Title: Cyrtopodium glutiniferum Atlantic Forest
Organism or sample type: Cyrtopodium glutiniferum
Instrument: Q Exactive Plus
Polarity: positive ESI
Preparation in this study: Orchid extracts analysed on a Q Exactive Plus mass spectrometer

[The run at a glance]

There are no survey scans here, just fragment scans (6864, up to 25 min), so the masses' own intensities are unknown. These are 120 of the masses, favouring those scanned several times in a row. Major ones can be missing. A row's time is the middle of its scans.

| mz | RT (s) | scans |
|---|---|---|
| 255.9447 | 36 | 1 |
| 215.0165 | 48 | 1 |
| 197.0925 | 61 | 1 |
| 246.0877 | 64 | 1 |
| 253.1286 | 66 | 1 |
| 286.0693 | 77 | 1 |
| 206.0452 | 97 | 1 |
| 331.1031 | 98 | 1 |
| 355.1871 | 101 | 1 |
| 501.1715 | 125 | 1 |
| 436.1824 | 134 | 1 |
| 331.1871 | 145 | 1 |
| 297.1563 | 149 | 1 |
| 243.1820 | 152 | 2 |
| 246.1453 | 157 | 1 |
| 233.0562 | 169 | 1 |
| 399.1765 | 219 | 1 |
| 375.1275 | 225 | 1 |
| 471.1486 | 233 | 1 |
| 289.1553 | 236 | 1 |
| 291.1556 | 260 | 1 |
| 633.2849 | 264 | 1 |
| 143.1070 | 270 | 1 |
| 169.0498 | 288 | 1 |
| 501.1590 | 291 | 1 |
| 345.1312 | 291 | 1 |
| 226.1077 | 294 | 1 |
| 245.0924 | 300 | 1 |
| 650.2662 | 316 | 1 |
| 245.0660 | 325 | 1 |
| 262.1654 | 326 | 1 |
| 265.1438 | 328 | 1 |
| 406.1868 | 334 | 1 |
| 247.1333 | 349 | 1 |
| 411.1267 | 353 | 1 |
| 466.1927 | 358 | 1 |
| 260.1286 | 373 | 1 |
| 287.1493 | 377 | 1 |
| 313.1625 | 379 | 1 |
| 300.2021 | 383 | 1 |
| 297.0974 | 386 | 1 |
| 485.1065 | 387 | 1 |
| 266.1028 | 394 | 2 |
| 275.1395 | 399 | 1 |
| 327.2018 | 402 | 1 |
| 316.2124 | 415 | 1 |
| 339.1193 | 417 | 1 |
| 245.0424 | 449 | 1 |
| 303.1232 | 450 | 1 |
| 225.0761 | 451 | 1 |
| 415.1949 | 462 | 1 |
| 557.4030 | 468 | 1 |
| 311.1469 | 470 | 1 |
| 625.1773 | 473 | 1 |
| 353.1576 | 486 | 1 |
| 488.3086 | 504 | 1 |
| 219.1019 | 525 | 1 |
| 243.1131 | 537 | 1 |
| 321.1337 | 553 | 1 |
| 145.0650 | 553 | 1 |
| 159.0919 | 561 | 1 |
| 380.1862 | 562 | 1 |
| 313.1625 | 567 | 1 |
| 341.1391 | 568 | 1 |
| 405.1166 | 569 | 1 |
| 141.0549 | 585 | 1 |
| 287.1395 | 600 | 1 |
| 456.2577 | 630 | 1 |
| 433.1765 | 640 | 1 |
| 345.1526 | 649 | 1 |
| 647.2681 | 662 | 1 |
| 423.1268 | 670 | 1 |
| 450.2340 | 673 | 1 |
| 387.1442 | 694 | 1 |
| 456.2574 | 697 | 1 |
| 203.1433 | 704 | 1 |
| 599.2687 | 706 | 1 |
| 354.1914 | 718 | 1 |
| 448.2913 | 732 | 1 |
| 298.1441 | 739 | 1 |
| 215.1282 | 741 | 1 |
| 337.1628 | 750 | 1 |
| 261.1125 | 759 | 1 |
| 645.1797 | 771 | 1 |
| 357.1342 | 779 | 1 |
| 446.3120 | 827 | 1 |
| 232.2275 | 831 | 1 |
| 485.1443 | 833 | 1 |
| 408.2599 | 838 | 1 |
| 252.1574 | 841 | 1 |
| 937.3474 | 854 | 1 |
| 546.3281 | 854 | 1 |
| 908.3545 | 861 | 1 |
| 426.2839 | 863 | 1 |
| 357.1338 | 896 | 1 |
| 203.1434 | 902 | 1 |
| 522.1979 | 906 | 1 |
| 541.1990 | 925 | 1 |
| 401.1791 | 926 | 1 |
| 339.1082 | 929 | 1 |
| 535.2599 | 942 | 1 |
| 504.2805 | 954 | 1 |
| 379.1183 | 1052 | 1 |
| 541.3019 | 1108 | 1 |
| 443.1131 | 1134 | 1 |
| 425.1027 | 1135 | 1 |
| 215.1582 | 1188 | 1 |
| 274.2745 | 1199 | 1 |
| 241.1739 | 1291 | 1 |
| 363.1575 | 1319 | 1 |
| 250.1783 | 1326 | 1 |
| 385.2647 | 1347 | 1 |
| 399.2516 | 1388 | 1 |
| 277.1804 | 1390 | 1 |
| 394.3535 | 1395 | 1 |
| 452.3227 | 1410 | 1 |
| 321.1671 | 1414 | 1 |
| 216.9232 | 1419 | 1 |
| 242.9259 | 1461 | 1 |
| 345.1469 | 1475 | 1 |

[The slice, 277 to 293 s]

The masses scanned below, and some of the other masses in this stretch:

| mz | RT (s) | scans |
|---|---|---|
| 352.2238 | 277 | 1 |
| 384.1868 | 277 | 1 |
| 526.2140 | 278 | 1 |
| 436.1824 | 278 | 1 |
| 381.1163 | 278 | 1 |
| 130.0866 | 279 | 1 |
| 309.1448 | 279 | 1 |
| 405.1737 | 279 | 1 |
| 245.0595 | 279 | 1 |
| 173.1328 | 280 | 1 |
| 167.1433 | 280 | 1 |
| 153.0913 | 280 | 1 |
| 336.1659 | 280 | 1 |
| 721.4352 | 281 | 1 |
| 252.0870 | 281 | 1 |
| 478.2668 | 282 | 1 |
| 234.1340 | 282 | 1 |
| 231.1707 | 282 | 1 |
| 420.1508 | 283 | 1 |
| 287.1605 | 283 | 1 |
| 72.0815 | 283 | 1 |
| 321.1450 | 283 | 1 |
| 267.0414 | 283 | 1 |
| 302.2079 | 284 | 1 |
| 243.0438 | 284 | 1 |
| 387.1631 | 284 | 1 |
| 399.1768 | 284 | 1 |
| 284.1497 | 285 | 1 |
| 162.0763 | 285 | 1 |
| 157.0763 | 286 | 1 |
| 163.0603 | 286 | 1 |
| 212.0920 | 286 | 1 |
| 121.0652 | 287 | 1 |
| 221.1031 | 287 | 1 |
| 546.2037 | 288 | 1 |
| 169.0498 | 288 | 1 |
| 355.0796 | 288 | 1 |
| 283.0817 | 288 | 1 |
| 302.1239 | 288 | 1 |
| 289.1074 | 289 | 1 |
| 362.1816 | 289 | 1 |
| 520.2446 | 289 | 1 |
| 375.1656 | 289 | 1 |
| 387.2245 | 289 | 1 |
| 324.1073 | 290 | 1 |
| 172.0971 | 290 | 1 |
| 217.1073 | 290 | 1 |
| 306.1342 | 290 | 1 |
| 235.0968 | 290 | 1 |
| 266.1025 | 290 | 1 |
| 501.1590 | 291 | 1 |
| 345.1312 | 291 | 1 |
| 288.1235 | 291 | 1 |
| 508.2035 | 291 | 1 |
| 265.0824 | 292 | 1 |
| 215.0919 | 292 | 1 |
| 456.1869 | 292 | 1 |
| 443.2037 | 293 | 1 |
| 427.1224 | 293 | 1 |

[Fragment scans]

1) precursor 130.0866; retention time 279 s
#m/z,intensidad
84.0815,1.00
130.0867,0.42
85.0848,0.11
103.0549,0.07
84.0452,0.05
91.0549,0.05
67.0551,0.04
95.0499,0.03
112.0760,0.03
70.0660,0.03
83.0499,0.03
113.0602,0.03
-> Likely formula C6H11NO2 ([M+H]+, ion C6H12NO2+). Estimated probability 0.91.
Assigned peaks: 130.0867 precursor; 84.0815 C5H10N+; 84.0452 C4H6NO+

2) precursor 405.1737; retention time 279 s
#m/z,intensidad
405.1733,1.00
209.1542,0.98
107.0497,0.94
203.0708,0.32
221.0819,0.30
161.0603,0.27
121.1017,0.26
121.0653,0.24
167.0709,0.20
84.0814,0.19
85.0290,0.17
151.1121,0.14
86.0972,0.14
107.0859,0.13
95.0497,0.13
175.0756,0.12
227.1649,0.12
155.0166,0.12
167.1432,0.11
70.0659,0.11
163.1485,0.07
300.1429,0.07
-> Fragments with one fitting formula: 163.1485 C12H19+, 151.1121 C10H15O+, 121.1017 C9H13+, 121.0653 C8H9O+, 107.0859 C8H11+, 107.0497 C7H7O+, 95.0497 C6H7O+, 86.0972 C5H12N+, 85.0290 C4H5O2+, 84.0814 C5H10N+, 70.0659 C4H8N+. Commonly read as 84.0814 (lysine or pipecolate immonium), though other structures fit.

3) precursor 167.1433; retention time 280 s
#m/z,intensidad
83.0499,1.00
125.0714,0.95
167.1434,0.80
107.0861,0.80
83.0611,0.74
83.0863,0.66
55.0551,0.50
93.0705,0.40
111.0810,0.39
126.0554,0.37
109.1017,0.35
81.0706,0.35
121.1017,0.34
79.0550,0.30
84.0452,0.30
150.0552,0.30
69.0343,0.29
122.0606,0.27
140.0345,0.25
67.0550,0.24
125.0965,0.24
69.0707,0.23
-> Likely formula C11H18O ([M+H]+, ion C11H19O+). Estimated probability 0.74.
Assigned peaks: 167.1434 precursor; 125.0965 C8H13O+; 121.1017 C9H13+; 111.0810 C7H11O+; 109.1017 C8H13+; 107.0861 C8H11+; 93.0705 C7H9+; 83.0863 C6H11+; 83.0499 C5H7O+; 81.0706 C6H9+; 79.0550 C6H7+; 69.0707 C5H9+; 69.0343 C4H5O+; 67.0550 C5H7+; 55.0551 C4H7+

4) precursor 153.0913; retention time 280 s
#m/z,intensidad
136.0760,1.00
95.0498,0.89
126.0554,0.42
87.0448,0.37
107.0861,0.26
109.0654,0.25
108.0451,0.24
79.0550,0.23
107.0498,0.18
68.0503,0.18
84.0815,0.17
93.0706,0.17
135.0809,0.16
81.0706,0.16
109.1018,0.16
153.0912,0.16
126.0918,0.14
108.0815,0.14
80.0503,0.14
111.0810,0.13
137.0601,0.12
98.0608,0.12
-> Neutral losses: H2O to 135.0809, CH2O2 to 107.0861, C2H6O to 107.0498, C2H4O2 to 93.0706. Fragments with one fitting formula: 135.0809 C9H11O+, 111.0810 C7H11O+, 109.1018 C8H13+, 109.0654 C7H9O+, 108.0815 C7H10N+, 108.0451 C6H6NO+, 107.0861 C8H11+, 107.0498 C7H7O+, 98.0608 C5H8NO+, 95.0498 C6H7O+, 93.0706 C7H9+, 87.0448 C4H7O2+, 84.0815 C5H10N+, 81.0706 C6H9+, 80.0503 C5H6N+, 79.0550 C6H7+. Commonly read as 84.0815 (lysine or pipecolate immonium), though other structures fit.

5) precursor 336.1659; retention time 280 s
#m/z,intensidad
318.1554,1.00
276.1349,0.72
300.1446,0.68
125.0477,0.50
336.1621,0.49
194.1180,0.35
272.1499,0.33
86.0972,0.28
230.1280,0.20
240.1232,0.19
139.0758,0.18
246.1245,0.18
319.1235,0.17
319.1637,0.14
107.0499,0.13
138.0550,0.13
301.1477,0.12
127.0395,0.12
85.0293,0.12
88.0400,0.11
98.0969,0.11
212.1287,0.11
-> Likely formula C14H25NO8 ([M+H]+, ion C14H26NO8+).

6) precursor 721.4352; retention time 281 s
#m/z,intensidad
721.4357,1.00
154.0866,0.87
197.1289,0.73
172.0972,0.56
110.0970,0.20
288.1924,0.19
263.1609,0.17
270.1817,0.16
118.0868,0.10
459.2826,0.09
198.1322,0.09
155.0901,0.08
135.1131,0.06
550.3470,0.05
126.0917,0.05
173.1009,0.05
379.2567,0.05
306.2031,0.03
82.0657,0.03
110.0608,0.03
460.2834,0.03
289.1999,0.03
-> Fragments with one fitting formula: 154.0866 C8H12NO2+, 135.1131 C5H15N2O2+, 126.0917 C7H12NO+, 118.0868 C5H12NO2+, 110.0970 C7H12N+.

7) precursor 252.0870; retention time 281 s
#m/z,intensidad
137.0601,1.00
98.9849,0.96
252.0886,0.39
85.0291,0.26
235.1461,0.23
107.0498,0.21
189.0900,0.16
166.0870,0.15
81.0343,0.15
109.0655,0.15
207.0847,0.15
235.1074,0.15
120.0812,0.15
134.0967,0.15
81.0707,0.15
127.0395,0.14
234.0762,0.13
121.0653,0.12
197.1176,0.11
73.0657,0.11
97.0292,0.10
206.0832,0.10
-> Likely formula C12H13NO5 ([M+H]+, ion C12H14NO5+). Estimated probability 0.77.
Assigned peaks: 252.0886 precursor; 206.0832 C11H12NO3+; 166.0870 C9H12NO2+; 137.0601 C8H9O2+; 134.0967 C9H12N+; 127.0395 C6H7O3+; 121.0653 C8H9O+; 120.0812 C8H10N+; 109.0655 C7H9O+; 107.0498 C7H7O+; 97.0292 C5H5O2+; 85.0291 C4H5O2+; 81.0707 C6H9+; 81.0343 C5H5O+; 73.0657 C4H9O+

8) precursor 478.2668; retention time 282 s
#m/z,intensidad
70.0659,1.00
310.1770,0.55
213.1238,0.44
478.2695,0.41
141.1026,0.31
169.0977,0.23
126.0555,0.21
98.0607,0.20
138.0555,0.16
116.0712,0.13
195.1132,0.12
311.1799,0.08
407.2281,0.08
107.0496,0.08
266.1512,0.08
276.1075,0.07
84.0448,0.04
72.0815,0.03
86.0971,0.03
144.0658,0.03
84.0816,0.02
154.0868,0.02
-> Tentatively CC(N)C(=O)N1CCCC1C(=O)N1CCCC1C(=O)N1CCCC1C(=O)N1CCCC1C(=O)O or a related isomer (C23H35N5O6, [M+H]+). Estimated probability 0.52. Class: Polypeptides.
Assigned peaks: 478.2695 precursor; 310.1770 C15H24N3O4+; 266.1512 C13H20N3O3+; 213.1238 C10H17N2O3+; 195.1132 C10H15N2O2+; 169.0977 C8H13N2O2+; 141.1026 C7H13N2O+; 138.0555 C7H8NO2+; 126.0555 C6H8NO2+; 116.0712 C5H10NO2+; 107.0496 C7H7O+; 98.0607 C5H8NO+; 84.0448 C4H6NO+; 70.0659 C4H8N+
Chance of each structure for C23H35N5O6 [M+H]+: CC(N)C(=O)N1CCCC1C(=O)N1CCCC1C(=O)N1CCCC1C(=O)N1CCCC1C(=O)O (0.43); not listed (0.57)

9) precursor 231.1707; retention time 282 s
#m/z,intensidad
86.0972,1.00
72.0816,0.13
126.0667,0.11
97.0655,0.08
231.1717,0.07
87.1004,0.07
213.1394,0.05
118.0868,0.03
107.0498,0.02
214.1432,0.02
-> Tentatively H-Ile-Val-OH, CCC(C)C(N)C(=O)NC(C(=O)O)C(C)C or a related isomer (C11H22N2O3, [M+H]+). Estimated probability 0.56.
Assigned peaks: 231.1717 precursor; 97.0655 C6H9O+; 86.0972 C5H12N+; 72.0816 C4H10N+
Chance of each structure for C11H22N2O3 [M+H]+: H-Ile-Val-OH, CCC(C)C(N)C(=O)NC(C(=O)O)C(C)C (0.25); Leucylvaline, CC(C)CC(N)C(=O)NC(C(=O)O)C(C)C (0.06); not listed (0.69)

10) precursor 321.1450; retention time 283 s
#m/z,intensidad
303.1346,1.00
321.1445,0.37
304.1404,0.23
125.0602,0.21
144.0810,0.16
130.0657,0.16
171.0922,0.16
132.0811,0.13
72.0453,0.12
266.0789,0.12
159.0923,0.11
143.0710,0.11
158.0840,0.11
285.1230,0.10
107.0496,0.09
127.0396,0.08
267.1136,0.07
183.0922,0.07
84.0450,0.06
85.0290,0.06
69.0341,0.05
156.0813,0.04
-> Ion formula probably C16H21N2O5+. A better scan would help confirm this. Estimated probability 0.89.
Assigned peaks: 321.1445 precursor; 303.1346 C16H19N2O4+; 267.1136 C16H15N2O2+; 183.0922 C12H11N2+; 171.0922 C11H11N2+; 159.0923 C10H11N2+; 158.0840 C10H10N2+•; 156.0813 C11H10N+; 144.0810 C10H10N+; 143.0710 C7H11O3+; 132.0811 C9H10N+; 130.0657 C9H8N+; 127.0396 C6H7O3+; 125.0602 C7H9O2+; 107.0496 C7H7O+; 85.0290 C4H5O2+; 84.0450 C4H6NO+; 72.0453 C3H6NO+; 69.0341 C4H5O+

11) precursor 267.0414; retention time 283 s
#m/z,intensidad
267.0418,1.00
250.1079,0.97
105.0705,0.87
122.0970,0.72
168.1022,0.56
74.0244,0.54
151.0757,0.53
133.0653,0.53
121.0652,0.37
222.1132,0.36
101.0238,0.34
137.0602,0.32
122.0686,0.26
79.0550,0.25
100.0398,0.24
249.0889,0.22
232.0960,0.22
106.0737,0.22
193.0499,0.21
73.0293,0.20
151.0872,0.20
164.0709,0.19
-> Likely formula C9H12N2O4S ([M+Na]+, ion C9H12N2NaO4S+). Estimated probability 0.91. Class: Carboxylic acids and derivatives. This ion alone may not settle the call.
Assigned peaks: 267.0418 precursor; 164.0709 C9H10NO2+; 151.0872 C8H11N2O+; 137.0602 C8H9O2+; 133.0653 C9H9O+; 122.0970 C8H12N+; 121.0652 C8H9O+; 105.0705 C8H9+; 101.0238 C4H5O3+; 100.0398 C4H6NO2+; 79.0550 C6H7+; 74.0244 C2H4NO2+; 73.0293 C3H5O2+

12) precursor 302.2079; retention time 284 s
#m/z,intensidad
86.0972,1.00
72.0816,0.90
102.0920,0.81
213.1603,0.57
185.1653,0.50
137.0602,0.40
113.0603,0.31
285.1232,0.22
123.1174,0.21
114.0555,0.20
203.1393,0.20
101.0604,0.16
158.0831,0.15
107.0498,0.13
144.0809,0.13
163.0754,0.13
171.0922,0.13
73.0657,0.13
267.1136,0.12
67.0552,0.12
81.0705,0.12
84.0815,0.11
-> Ion formula probably C14H28N3O4+. The call may need more than this one scan. Estimated probability 0.72.
Assigned peaks: 213.1603 C11H21N2O2+; 203.1393 C9H19N2O3+; 185.1653 C10H21N2O+; 171.0922 C11H11N2+; 163.0754 C10H11O2+; 144.0809 C10H10N+; 137.0602 C8H9O2+; 123.1174 C9H15+; 114.0555 C5H8NO2+; 113.0603 C6H9O2+; 107.0498 C7H7O+; 102.0920 C5H12NO+; 101.0604 C5H9O2+; 86.0972 C5H12N+; 84.0815 C5H10N+; 81.0705 C6H9+; 73.0657 C4H9O+; 72.0816 C4H10N+; 67.0552 C5H7+

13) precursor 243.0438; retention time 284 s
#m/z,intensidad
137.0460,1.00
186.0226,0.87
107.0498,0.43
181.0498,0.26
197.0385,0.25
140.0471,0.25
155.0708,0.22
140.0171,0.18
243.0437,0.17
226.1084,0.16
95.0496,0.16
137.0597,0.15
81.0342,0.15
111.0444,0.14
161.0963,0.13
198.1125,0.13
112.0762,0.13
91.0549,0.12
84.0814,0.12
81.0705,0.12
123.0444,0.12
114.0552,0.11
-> Neutral losses: CH2O2 to 197.0385. Fragments with one fitting formula: 155.0708 C8H11O3+, 123.0444 C7H7O2+, 114.0552 C5H8NO2+, 112.0762 C6H10NO+, 111.0444 C6H7O2+, 107.0498 C7H7O+, 95.0496 C6H7O+, 91.0549 C7H7+, 84.0814 C5H10N+, 81.0705 C6H9+, 81.0342 C5H5O+.

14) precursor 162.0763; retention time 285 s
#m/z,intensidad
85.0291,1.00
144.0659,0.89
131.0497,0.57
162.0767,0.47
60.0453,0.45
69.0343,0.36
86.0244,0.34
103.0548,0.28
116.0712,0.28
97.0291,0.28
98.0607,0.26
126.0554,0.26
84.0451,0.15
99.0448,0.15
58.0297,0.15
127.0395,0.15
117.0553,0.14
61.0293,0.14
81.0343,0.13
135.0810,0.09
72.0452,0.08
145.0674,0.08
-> Composition C6H12NO4+; not identified further. Estimated probability 1.00.
Assigned peaks: 162.0767 precursor; 144.0659 C6H10NO3+; 127.0395 C6H7O3+; 126.0554 C6H8NO2+; 117.0553 C5H9O3+; 116.0712 C5H10NO2+; 99.0448 C5H7O2+; 98.0607 C5H8NO+; 97.0291 C5H5O2+; 86.0244 C3H4NO2+; 85.0291 C4H5O2+; 84.0451 C4H6NO+; 81.0343 C5H5O+; 72.0452 C3H6NO+; 69.0343 C4H5O+; 61.0293 C2H5O2+; 60.0453 C2H6NO+; 58.0297 C2H4NO+
Chance of each structure: 2-amino-3,4,5,6-tetrahydroxyhexanal, NC(C=O)C(O)C(O)C(O)CO as [M+H-H2O]+ (0.11); Glucosamine, NC1C(O)OC(CO)C(O)C1O as [M+H-H2O]+ (0.05); 3-amino-2,3-dideoxy-scyllo-inosose, NC1CC(=O)C(O)C(O)C1O as [M+H]+ (0.03); not listed (0.81)

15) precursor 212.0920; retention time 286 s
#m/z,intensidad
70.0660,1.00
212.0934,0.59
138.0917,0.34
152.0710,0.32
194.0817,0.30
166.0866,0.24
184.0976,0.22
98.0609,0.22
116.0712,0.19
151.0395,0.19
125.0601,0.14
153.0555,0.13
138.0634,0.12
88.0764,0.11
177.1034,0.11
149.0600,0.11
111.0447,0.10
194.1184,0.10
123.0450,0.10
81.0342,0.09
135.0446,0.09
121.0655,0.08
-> Composition C10H14NO4+; not identified further. Estimated probability 1.00.
Assigned peaks: 212.0934 precursor; 194.0817 C10H12NO3+; 184.0976 C9H14NO3+; 166.0866 C9H12NO2+; 153.0555 C8H9O3+; 152.0710 C8H10NO2+; 151.0395 C8H7O3+; 149.0600 C9H9O2+; 138.0917 C8H12NO+; 135.0446 C8H7O2+; 125.0601 C7H9O2+; 123.0450 C7H7O2+; 121.0655 C8H9O+; 116.0712 C5H10NO2+; 111.0447 C6H7O2+; 98.0609 C5H8NO+; 88.0764 C4H10NO+; 81.0342 C5H5O+; 70.0660 C4H8N+

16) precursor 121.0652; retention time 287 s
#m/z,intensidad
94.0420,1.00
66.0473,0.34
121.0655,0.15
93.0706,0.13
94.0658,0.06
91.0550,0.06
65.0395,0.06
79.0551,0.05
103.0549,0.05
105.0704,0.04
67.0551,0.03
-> Composition C8H9O+; not identified further. Estimated probability 1.00.
Assigned peaks: 121.0655 precursor; 103.0549 C8H7+; 94.0420 C6H6O+•; 93.0706 C7H9+; 91.0550 C7H7+; 79.0551 C6H7+; 65.0395 C5H5+

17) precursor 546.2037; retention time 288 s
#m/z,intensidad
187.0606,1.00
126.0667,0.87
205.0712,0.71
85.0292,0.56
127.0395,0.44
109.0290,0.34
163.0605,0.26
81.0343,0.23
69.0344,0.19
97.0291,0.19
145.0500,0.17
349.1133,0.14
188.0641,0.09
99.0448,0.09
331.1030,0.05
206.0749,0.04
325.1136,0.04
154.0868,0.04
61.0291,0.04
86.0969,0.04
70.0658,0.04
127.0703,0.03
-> Likely formula C20H32O16 ([M+NH4]+, ion C20H36NO16+). Estimated probability 0.92.
Assigned peaks: 205.0712 C8H13O6+; 187.0606 C8H11O5+; 163.0605 C6H11O5+; 145.0500 C6H9O4+; 127.0395 C6H7O3+; 109.0290 C6H5O2+; 99.0448 C5H7O2+; 97.0291 C5H5O2+; 85.0292 C4H5O2+; 81.0343 C5H5O+; 69.0344 C4H5O+

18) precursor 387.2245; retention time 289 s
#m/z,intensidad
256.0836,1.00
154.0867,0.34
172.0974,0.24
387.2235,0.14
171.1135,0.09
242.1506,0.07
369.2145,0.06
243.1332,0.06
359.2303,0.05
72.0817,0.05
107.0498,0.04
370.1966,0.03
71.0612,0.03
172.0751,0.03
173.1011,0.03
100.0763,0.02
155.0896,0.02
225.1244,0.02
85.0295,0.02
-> Likely formula C17H30N4O6 ([M+H]+, ion C17H31N4O6+). A better scan would help confirm this. Estimated probability 0.75.
Assigned peaks: 387.2235 precursor; 369.2145 C17H29N4O5+; 359.2303 C16H31N4O5+; 256.0836 C11H14NO6+; 242.1506 C11H20N3O3+; 172.0974 C8H14NO3+; 171.1135 C8H15N2O2+; 154.0867 C8H12NO2+; 72.0817 C4H10N+

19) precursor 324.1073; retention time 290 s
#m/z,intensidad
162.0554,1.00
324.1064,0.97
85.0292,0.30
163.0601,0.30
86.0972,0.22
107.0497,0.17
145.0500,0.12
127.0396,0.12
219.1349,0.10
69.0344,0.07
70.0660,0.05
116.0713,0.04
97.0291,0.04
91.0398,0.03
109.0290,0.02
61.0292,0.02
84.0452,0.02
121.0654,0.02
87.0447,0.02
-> Neutral losses: C6H10O5 to 162.0554. Fragments with one fitting formula: 145.0500 C6H9O4+, 127.0396 C6H7O3+, 107.0497 C7H7O+, 86.0972 C5H12N+, 85.0292 C4H5O2+. Commonly read as 86.0972 (leucine or isoleucine immonium), though other structures fit.

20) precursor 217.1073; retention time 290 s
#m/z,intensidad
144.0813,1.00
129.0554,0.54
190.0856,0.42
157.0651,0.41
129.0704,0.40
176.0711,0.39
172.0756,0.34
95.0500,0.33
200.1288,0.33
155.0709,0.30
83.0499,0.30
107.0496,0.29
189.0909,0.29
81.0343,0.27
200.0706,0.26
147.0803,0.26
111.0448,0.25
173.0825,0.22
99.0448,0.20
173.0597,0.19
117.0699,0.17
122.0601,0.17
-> Fragments with one fitting formula: 155.0709 C8H11O3+, 144.0813 C10H10N+, 129.0554 C6H9O3+, 111.0448 C6H7O2+, 99.0448 C5H7O2+, 95.0500 C6H7O+, 83.0499 C5H7O+, 81.0343 C5H5O+.

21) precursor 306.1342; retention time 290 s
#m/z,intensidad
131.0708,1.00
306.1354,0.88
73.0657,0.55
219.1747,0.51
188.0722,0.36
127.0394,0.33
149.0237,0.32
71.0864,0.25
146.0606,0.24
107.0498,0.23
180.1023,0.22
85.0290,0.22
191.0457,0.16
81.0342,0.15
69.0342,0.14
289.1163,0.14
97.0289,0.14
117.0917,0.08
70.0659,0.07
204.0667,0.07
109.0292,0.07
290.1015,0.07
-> Ion formula probably C16H20NO5+. Estimated probability 0.77.
Assigned peaks: 306.1354 precursor; 204.0667 C11H10NO3+; 188.0722 C11H10NO2+; 180.1023 C10H14NO2+; 149.0237 C8H5O3+; 146.0606 C9H8NO+; 131.0708 C6H11O3+; 127.0394 C6H7O3+; 117.0917 C6H13O2+; 109.0292 C6H5O2+; 107.0498 C7H7O+; 97.0289 C5H5O2+; 85.0290 C4H5O2+; 81.0342 C5H5O+; 73.0657 C4H9O+; 71.0864 C5H11+; 70.0659 C4H8N+; 69.0342 C4H5O+

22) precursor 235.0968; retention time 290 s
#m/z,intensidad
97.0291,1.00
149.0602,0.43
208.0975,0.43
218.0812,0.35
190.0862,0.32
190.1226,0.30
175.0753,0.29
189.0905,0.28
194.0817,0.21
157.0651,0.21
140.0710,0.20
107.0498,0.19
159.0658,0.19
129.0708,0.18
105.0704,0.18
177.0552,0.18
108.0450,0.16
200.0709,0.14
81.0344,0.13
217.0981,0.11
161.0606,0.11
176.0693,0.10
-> Ion formula probably C13H15O4+.

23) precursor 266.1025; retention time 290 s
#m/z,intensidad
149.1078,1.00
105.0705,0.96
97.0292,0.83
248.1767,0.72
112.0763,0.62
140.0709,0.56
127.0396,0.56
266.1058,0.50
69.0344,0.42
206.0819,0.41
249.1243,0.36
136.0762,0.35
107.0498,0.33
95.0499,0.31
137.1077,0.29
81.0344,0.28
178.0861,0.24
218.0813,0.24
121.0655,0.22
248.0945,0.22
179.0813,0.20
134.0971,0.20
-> Composition C13H16NO5+; not identified further. Estimated probability 0.95.
Assigned peaks: 266.1058 precursor; 218.0813 C12H12NO3+; 206.0819 C11H12NO3+; 140.0709 C7H10NO2+; 136.0762 C8H10NO+; 134.0971 C9H12N+; 127.0396 C6H7O3+; 121.0655 C8H9O+; 112.0763 C6H10NO+; 107.0498 C7H7O+; 105.0705 C8H9+; 97.0292 C5H5O2+; 95.0499 C6H7O+; 81.0344 C5H5O+; 69.0344 C4H5O+

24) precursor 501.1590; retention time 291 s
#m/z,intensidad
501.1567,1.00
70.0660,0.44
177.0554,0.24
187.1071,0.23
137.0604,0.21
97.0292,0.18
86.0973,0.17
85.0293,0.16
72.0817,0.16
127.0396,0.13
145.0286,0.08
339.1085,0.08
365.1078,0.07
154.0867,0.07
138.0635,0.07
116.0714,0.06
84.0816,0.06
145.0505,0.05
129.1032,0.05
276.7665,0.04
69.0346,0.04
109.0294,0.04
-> Fragments with one fitting formula: 154.0867 C8H12NO2+, 145.0505 C6H9O4+, 137.0604 C8H9O2+, 129.1032 C6H13N2O+, 127.0396 C6H7O3+, 116.0714 C5H10NO2+, 109.0294 C6H5O2+, 97.0292 C5H5O2+, 86.0973 C5H12N+, 85.0293 C4H5O2+, 84.0816 C5H10N+. Commonly read as 86.0973 (leucine or isoleucine immonium), though other structures fit.

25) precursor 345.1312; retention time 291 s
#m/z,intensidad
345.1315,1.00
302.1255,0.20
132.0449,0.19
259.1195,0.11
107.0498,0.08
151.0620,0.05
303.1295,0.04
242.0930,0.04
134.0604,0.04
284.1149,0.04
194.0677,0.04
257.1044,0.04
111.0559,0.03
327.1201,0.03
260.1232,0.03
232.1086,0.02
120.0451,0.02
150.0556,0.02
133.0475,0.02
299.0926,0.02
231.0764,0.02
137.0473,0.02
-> Neutral losses: HNCO to 302.1255. Fragments with one fitting formula: 151.0620 C6H7N4O+, 134.0604 C8H8NO+, 111.0559 C5H7N2O+, 107.0498 C7H7O+.

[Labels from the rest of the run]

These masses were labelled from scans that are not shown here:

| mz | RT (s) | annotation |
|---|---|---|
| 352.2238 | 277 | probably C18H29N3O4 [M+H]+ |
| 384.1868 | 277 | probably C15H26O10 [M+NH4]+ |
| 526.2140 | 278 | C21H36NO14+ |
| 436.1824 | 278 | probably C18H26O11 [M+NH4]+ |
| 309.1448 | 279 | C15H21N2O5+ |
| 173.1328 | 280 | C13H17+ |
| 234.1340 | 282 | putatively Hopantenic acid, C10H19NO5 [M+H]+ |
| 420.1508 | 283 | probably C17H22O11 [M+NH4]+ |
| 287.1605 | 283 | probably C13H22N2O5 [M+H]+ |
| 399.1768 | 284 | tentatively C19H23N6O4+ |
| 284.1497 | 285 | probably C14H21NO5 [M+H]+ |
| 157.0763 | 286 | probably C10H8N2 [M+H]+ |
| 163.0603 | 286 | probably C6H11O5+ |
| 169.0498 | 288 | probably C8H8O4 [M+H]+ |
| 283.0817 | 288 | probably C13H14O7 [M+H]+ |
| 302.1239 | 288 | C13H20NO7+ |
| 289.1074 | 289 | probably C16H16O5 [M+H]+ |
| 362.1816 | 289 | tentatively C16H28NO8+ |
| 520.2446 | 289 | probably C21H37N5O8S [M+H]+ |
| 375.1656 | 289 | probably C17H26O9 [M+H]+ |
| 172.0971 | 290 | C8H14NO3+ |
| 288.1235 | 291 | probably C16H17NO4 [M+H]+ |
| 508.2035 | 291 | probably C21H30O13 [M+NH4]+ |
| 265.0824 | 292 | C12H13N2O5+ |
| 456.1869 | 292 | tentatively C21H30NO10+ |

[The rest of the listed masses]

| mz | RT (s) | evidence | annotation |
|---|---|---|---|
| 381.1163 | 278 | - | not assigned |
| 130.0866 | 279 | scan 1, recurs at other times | probably C6H11NO2 [M+H]+ (perhaps background, or a peak's tail) |
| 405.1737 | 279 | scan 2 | not assigned |
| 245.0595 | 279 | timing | probably [M+H]+ of the molecule that gives 267.0414 (C9H12N2O4S) |
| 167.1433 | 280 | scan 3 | probably C11H18O [M+H]+ |
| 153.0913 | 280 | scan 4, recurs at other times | not assigned (perhaps background, or a peak's tail) |
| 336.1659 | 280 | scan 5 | probably C14H25NO8 [M+H]+ |
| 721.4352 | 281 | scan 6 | not assigned |
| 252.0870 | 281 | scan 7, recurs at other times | probably C12H13NO5 [M+H]+ (perhaps background, or a peak's tail) |
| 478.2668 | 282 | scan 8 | tentatively CC(N)C(=O)N1CCCC1C(=O)N1CCCC1C(=O)N1CCCC1C(=O)N1CCCC1C(=O)O or an isomer, C23H35N5O6 [M+H]+ |
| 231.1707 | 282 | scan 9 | tentatively H-Ile-Val-OH or an isomer, C11H22N2O3 [M+H]+ |
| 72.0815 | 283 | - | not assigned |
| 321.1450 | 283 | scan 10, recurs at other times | tentatively C16H21N2O5+ (perhaps background, or a peak's tail) |
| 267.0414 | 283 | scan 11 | probably C9H12N2O4S [M+Na]+ |
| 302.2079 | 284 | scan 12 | tentatively C14H28N3O4+ |
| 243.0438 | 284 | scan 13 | not assigned |
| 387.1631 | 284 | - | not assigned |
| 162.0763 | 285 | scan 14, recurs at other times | C6H12NO4+ (perhaps background, or a peak's tail) |
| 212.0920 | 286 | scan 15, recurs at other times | C10H14NO4+ (perhaps background, or a peak's tail) |
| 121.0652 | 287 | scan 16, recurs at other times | C8H9O+ (perhaps background, or a peak's tail) |
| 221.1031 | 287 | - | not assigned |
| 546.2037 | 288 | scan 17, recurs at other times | probably C20H32O16 [M+NH4]+ (perhaps background, or a peak's tail) |
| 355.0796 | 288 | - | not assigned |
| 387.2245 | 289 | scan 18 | probably C17H30N4O6 [M+H]+ |
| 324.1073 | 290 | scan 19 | not assigned |
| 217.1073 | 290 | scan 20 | not assigned |
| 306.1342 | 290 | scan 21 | tentatively C16H20NO5+ |
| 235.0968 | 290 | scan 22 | tentatively C13H15O4+ |
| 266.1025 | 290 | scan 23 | C13H16NO5+ |
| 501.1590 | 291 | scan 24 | not assigned |
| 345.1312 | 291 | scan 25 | not assigned |
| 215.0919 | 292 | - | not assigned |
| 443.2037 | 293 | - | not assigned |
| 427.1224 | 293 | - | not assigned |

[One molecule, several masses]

- At 283 s, 2 masses probably come from one molecule, C9H12N2O4S: 267.0414 [M+Na]+ and 245.0595 [M+H]+.